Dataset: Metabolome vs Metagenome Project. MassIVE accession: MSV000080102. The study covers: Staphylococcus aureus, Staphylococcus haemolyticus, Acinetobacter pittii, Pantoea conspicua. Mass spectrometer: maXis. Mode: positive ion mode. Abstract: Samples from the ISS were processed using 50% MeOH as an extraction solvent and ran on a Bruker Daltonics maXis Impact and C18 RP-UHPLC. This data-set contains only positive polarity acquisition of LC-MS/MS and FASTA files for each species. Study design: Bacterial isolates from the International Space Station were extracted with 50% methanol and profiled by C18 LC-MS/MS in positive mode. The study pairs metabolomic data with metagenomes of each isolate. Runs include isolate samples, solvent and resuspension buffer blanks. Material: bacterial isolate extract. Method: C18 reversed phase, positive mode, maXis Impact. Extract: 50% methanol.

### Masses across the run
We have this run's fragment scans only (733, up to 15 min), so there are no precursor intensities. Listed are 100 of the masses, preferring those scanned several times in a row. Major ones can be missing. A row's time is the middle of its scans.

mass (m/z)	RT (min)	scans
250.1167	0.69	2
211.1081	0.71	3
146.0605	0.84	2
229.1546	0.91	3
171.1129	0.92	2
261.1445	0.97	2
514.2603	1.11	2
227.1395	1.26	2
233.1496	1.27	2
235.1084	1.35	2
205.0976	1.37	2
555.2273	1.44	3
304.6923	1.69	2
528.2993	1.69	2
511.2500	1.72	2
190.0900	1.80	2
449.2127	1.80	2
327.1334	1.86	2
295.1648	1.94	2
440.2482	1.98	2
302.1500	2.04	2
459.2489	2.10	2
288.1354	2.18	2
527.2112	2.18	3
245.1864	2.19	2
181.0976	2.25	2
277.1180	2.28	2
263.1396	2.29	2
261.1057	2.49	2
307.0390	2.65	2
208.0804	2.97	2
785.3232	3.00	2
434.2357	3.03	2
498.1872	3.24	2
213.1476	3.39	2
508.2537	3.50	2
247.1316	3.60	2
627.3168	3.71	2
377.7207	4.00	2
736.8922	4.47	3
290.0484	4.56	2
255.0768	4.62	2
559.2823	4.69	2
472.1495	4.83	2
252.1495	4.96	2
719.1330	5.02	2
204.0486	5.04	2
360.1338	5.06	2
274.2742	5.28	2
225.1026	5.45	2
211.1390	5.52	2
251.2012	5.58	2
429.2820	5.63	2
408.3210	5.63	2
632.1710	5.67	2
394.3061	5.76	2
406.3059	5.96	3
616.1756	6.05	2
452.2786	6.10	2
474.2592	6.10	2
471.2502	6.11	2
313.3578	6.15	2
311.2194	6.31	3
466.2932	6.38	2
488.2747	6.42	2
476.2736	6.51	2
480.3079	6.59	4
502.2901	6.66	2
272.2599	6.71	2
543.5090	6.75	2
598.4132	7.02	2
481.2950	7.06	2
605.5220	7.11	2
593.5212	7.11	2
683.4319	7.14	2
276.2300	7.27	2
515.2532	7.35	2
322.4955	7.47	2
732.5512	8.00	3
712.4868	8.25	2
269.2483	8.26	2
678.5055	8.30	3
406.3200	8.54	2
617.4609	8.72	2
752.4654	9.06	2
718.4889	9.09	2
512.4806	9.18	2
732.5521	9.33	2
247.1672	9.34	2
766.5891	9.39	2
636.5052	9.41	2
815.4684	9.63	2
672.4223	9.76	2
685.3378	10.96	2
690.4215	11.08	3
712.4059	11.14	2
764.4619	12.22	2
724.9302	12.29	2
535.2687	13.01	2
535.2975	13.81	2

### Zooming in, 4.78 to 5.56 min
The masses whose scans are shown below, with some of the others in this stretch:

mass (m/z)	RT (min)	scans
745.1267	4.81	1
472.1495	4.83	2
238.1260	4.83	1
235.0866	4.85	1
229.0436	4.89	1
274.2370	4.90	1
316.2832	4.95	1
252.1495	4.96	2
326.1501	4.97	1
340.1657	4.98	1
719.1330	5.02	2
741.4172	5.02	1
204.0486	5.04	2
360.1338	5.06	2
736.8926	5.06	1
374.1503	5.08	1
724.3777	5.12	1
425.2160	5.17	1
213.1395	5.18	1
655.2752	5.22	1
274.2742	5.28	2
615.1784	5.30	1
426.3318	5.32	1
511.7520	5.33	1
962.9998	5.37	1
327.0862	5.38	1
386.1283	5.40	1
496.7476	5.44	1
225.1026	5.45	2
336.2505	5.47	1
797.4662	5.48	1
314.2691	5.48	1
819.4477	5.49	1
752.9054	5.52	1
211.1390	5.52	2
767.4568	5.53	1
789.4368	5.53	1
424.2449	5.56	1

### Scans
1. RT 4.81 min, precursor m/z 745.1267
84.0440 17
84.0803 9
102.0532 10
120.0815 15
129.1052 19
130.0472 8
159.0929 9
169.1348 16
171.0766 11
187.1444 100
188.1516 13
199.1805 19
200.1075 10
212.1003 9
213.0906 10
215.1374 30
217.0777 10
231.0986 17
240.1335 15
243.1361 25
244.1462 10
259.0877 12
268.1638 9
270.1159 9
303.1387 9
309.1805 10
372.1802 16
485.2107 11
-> By mass alone: 120.0815 C8H10N+, 84.0803 C5H10N+, 84.0440 C4H6NO+. Formula: undetermined. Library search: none.

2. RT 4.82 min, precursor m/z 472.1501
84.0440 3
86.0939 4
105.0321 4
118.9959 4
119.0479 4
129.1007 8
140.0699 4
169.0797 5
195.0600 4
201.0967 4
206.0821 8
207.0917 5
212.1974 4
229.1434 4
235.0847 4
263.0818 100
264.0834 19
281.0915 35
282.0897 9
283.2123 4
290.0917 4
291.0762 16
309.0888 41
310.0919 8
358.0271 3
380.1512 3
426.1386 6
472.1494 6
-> C26H22N3O6+; most likely C26H21N3O6 as [M+H]+. No structure assigned.
Annotated peaks:
- 206.0821 = C11H12NO3+
- 207.0917 = C14H11N2+
- 263.0818 = C16H11N2O2+
- 281.0915 = C16H13N2O3+
- 282.0897 = C20H12NO+
- 290.0917 = C17H12N3O2+
- 291.0762 = C17H11N2O3+
- 472.1494 = C26H22N3O6+ (precursor)
Chance of each structure for C26H21N3O6 [M+H]+:
- O=C(NC(Cc1ccc(O)cc1)C(=O)O)c1cc2c([nH]c3ccccc32)c(-c2ccc(CO)o2)n1 (in silico): 0.21
- something else: 0.79

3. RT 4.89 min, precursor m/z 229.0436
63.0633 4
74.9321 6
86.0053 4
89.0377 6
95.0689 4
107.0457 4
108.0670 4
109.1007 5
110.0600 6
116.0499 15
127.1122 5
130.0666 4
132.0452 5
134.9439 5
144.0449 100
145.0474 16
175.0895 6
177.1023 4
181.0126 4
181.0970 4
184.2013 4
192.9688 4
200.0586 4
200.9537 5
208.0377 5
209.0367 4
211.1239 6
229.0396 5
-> Best ion formula, uncertain: C12H9N2OS+. Likely class: Indoles and derivatives.
Annotated peaks:
- 86.0053 = C3H4NS+
- 89.0377 = C7H5+
- 116.0499 = C8H6N+
- 144.0449 = C9H6NO+
Chance of each structure for C12H8N2OS [M+H]+:
- Indothiazinone, O=C(c1nccs1)c1c[nH]c2ccccc12: 0.38
- something else: 0.62

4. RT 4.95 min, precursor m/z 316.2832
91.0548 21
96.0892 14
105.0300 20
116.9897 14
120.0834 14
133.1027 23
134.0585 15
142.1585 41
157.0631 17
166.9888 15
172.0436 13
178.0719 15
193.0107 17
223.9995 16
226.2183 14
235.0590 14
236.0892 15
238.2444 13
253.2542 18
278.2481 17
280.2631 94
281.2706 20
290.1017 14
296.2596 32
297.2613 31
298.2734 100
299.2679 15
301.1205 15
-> Best ion formula, uncertain: C18H38NO3+. Some main peaks are unassigned, so the spectrum may be mixed.

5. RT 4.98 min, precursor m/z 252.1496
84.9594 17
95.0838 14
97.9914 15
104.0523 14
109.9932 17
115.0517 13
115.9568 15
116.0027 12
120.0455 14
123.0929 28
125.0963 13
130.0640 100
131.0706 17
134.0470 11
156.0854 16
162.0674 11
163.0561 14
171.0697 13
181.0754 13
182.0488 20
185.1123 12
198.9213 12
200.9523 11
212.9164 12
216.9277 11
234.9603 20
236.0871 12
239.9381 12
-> Ion formula C16H18N3+; adduct and structure open. This scan alone may not settle the call. Some main peaks are unassigned, so the spectrum may be mixed.

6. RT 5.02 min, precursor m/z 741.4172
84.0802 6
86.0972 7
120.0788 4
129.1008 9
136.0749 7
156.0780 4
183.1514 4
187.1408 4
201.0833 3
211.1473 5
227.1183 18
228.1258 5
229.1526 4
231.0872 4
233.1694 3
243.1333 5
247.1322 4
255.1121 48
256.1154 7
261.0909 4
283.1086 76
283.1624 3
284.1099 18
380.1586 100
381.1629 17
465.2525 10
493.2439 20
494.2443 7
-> By mass alone: 86.0972 C5H12N+, 84.0802 C5H10N+. Formula: undetermined. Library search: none.

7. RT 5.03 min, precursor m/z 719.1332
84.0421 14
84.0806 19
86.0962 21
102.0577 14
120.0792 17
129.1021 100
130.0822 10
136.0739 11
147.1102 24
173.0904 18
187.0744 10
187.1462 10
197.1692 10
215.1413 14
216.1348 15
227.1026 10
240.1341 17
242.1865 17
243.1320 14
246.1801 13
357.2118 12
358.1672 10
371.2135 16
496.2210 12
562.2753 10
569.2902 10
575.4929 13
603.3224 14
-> By mass alone: 86.0962 C5H12N+, 84.0806 C5H10N+. Formula: undetermined. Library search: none.

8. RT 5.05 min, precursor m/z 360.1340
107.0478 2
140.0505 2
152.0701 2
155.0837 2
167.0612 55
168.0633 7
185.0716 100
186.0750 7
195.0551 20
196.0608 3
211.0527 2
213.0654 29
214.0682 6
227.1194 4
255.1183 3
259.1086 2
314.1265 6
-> Likely O=C(NC(Cc1ccccc1)C(=O)O)c1nccc2c1[nH]c1ccccc12 (C21H17N3O3, [M+H]+). Likely class: Carboxylic acids and derivatives.
Annotated peaks:
- 167.0612 = C11H7N2+
- 185.0716 = C11H9N2O+
- 195.0551 = C12H7N2O+
- 213.0654 = C12H9N2O2+
- 314.1265 = C20H16N3O+
Chance of each structure for C21H17N3O3 [M+H]+:
- O=C(NC(Cc1ccccc1)C(=O)O)c1nccc2c1[nH]c1ccccc12: 0.71
- O=C(NC(Cc1ccccc1)C(=O)O)c1cc2c(cn1)[nH]c1ccccc12: 0.06
- something else: 0.23

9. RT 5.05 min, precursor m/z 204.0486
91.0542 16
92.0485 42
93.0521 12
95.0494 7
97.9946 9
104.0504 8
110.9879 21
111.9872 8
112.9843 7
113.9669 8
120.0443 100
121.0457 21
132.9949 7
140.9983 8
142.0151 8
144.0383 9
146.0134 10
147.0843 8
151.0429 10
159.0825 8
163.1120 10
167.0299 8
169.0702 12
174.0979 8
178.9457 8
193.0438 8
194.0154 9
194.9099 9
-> Ion formula C11H10NOS+; adduct and structure open. This scan alone may not settle the call.
Annotated peaks:
- 91.0542 = C7H7+
- 92.0485 = C6H6N+
- 95.0494 = C6H7O+
- 120.0443 = C7H6NO+

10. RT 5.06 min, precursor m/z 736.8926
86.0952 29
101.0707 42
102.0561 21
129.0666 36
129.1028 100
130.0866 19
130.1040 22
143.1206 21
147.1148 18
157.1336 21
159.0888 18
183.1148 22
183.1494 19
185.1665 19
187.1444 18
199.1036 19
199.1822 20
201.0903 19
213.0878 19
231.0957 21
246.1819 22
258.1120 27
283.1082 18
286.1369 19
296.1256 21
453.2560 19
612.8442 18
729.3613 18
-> By mass alone: 157.1336 C8H17N2O+, 130.0866 C6H12NO2+, 129.1028 C6H13N2O+, 101.0707 C4H9N2O+. Formula: undetermined. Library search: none.

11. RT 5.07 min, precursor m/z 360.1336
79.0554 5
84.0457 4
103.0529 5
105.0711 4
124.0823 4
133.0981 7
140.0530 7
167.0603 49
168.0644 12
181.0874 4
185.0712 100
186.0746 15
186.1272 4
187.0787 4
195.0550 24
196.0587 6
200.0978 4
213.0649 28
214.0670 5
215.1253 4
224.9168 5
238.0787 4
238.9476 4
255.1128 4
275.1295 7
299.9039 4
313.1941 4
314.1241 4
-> [M+H]+ of C21H17N3O3; best candidate, uncertain: O=C(NC(Cc1ccccc1)C(=O)O)c1nccc2c1[nH]c1ccccc12.
Annotated peaks:
- 167.0603 = C11H7N2+
- 185.0712 = C11H9N2O+
- 195.0550 = C12H7N2O+
- 213.0649 = C12H9N2O2+
- 255.1128 = C15H15N2O2+
Chance of each structure for C21H17N3O3 [M+H]+:
- O=C(NC(Cc1ccccc1)C(=O)O)c1nccc2c1[nH]c1ccccc12: 0.68
- O=C(NC(Cc1ccccc1)C(=O)O)c1cc2c(cn1)[nH]c1ccccc12: 0.06
- something else: 0.26

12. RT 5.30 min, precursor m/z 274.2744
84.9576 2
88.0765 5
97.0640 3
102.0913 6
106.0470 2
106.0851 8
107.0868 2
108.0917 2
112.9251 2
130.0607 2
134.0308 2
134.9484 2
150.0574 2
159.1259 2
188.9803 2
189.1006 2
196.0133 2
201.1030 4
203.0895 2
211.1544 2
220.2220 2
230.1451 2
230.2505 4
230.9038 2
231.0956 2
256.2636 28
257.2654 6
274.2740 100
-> Ion formula C16H36NO2+; adduct and structure open.
Annotated peaks:
- 88.0765 = C4H10NO+
- 97.0640 = C6H9O+
- 102.0913 = C5H12NO+
- 256.2636 = C16H34NO+
- 274.2740 = C16H36NO2+ (precursor)
Chance of each structure:
- Palmitic acid, CCCCCCCCCCCCCCCC(=O)O as [M+NH4]+: 0.25
- Lauryldiethanolamine, CCCCCCCCCCCCN(CCO)CCO as [M+H]+: 0.13
- something else: 0.62

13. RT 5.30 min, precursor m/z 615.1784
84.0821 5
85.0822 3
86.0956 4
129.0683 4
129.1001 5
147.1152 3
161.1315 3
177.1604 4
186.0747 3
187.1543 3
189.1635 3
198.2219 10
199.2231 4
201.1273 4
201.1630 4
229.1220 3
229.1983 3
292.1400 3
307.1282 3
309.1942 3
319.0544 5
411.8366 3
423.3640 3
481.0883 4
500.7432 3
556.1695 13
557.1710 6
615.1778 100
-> By mass alone: 161.1315 C12H17+, 86.0956 C5H12N+. Formula: undetermined. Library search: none.

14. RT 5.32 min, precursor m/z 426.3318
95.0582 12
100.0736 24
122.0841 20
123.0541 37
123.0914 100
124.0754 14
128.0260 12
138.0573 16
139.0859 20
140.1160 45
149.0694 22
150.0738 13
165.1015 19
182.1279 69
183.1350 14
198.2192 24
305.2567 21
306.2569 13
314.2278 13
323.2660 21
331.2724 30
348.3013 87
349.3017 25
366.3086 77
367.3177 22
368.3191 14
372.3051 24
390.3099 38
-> Mass differences fit 2 H2O to 390.3099, C2H4O2 to 366.3086. By mass alone: 123.0914 C7H11N2+. Formula: undetermined. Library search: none.

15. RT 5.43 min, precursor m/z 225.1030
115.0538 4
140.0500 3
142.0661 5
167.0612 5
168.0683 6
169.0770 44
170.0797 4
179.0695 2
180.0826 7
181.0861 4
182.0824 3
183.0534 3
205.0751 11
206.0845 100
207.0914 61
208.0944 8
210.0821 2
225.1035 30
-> Ion formula C14H13N2O+; adduct and structure open. This scan alone may not settle the call.
Annotated peaks:
- 206.0845 = C14H10N2+•
- 207.0914 = C14H11N2+
- 225.1035 = C14H13N2O+ (precursor)

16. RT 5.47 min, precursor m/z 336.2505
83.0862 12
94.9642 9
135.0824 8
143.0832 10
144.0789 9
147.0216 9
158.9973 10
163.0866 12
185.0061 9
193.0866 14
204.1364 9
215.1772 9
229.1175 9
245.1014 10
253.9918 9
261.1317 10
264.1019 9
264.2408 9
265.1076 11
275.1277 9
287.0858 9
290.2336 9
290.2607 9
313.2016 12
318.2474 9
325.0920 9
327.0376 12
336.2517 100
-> Ion formula C18H35NNaO3+; adduct and structure open. This ion alone may not settle the call.

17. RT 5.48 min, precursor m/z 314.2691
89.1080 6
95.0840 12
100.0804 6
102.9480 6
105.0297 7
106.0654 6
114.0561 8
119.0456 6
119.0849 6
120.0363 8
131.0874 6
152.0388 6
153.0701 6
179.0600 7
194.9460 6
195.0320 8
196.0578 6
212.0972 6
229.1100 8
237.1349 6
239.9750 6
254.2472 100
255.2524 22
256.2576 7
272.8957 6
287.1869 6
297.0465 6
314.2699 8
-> Ion formula C18H36NO3+; adduct and structure open.
Annotated peaks:
- 106.0654 = C7H8N+
- 119.0849 = C9H11+
- 254.2472 = C16H32NO+
- 314.2699 = C18H36NO3+ (precursor)

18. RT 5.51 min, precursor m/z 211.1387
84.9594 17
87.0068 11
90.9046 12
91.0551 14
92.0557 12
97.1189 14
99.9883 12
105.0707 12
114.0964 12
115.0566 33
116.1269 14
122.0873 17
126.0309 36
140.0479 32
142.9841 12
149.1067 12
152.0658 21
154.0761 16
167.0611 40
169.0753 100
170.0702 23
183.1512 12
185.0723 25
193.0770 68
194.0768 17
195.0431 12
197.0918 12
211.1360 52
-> Mass differences fit C3H9N to 152.0658. Formula: undetermined. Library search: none.

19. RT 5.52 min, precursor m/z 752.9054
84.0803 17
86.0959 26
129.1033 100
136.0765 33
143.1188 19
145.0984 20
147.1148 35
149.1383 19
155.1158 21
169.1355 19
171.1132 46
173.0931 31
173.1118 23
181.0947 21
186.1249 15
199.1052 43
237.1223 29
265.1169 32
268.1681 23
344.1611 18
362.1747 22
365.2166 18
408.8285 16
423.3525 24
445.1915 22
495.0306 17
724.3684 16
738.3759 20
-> By mass alone: 136.0765 C8H10NO+, 86.0959 C5H12N+, 84.0803 C5H10N+. Formula: undetermined. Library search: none.

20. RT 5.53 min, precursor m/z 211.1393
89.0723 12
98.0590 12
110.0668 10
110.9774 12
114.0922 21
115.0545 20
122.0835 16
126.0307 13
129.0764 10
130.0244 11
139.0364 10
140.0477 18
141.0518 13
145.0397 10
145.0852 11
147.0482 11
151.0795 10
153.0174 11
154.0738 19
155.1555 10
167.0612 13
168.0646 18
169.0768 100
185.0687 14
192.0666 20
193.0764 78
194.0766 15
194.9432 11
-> Formula: undetermined. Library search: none.

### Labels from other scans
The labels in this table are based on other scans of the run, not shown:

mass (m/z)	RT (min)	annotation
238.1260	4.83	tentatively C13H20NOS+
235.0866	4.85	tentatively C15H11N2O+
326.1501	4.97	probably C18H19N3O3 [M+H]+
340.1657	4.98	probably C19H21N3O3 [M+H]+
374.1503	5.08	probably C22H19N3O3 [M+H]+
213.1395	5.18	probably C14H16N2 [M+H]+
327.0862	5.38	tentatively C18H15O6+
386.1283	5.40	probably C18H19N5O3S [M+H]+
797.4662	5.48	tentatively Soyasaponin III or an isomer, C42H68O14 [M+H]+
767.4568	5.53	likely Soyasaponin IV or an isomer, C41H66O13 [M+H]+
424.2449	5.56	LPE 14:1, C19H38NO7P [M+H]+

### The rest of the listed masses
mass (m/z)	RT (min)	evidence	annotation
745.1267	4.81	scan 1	no label
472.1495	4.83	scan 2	probably C26H21N3O6 [M+H]+
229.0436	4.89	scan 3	tentatively C12H9N2OS+
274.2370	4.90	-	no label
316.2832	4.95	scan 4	tentatively C18H38NO3+ (the spectrum may be mixed)
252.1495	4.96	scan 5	probably C16H18N3+ (the spectrum may be mixed)
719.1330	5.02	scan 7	no label
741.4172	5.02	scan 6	no label
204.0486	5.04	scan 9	probably C11H10NOS+
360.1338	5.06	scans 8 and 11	likely O=C(NC(Cc1ccccc1)C(=O)O)c1nccc2c1[nH]c1ccccc12, C21H17N3O3 [M+H]+
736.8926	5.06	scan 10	no label
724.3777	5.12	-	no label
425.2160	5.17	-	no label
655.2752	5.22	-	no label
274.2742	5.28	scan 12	C16H36NO2+
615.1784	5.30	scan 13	no label
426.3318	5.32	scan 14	no label
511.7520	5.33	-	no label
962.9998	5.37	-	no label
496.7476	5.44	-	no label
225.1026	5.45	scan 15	probably C14H13N2O+
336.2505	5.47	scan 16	probably C18H35NNaO3+
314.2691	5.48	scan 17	C18H36NO3+
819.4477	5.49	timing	probably [M+Na]+ of the molecule that gives 797.4662 (tentatively Soyasaponin III or an isomer)
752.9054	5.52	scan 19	no label
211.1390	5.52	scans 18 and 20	no label
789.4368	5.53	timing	probably [M+Na]+ of the molecule that gives 767.4568 (likely Soyasaponin IV or an isomer)

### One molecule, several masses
- At 5.48 min, 2 masses probably come from one molecule, tentatively Soyasaponin III or an isomer (C42H68O14): 797.4662 [M+H]+ and 819.4477 [M+Na]+.
- At 5.53 min, 2 masses probably come from one molecule, likely Soyasaponin IV or an isomer (C41H66O13): 767.4568 [M+H]+ and 789.4368 [M+Na]+.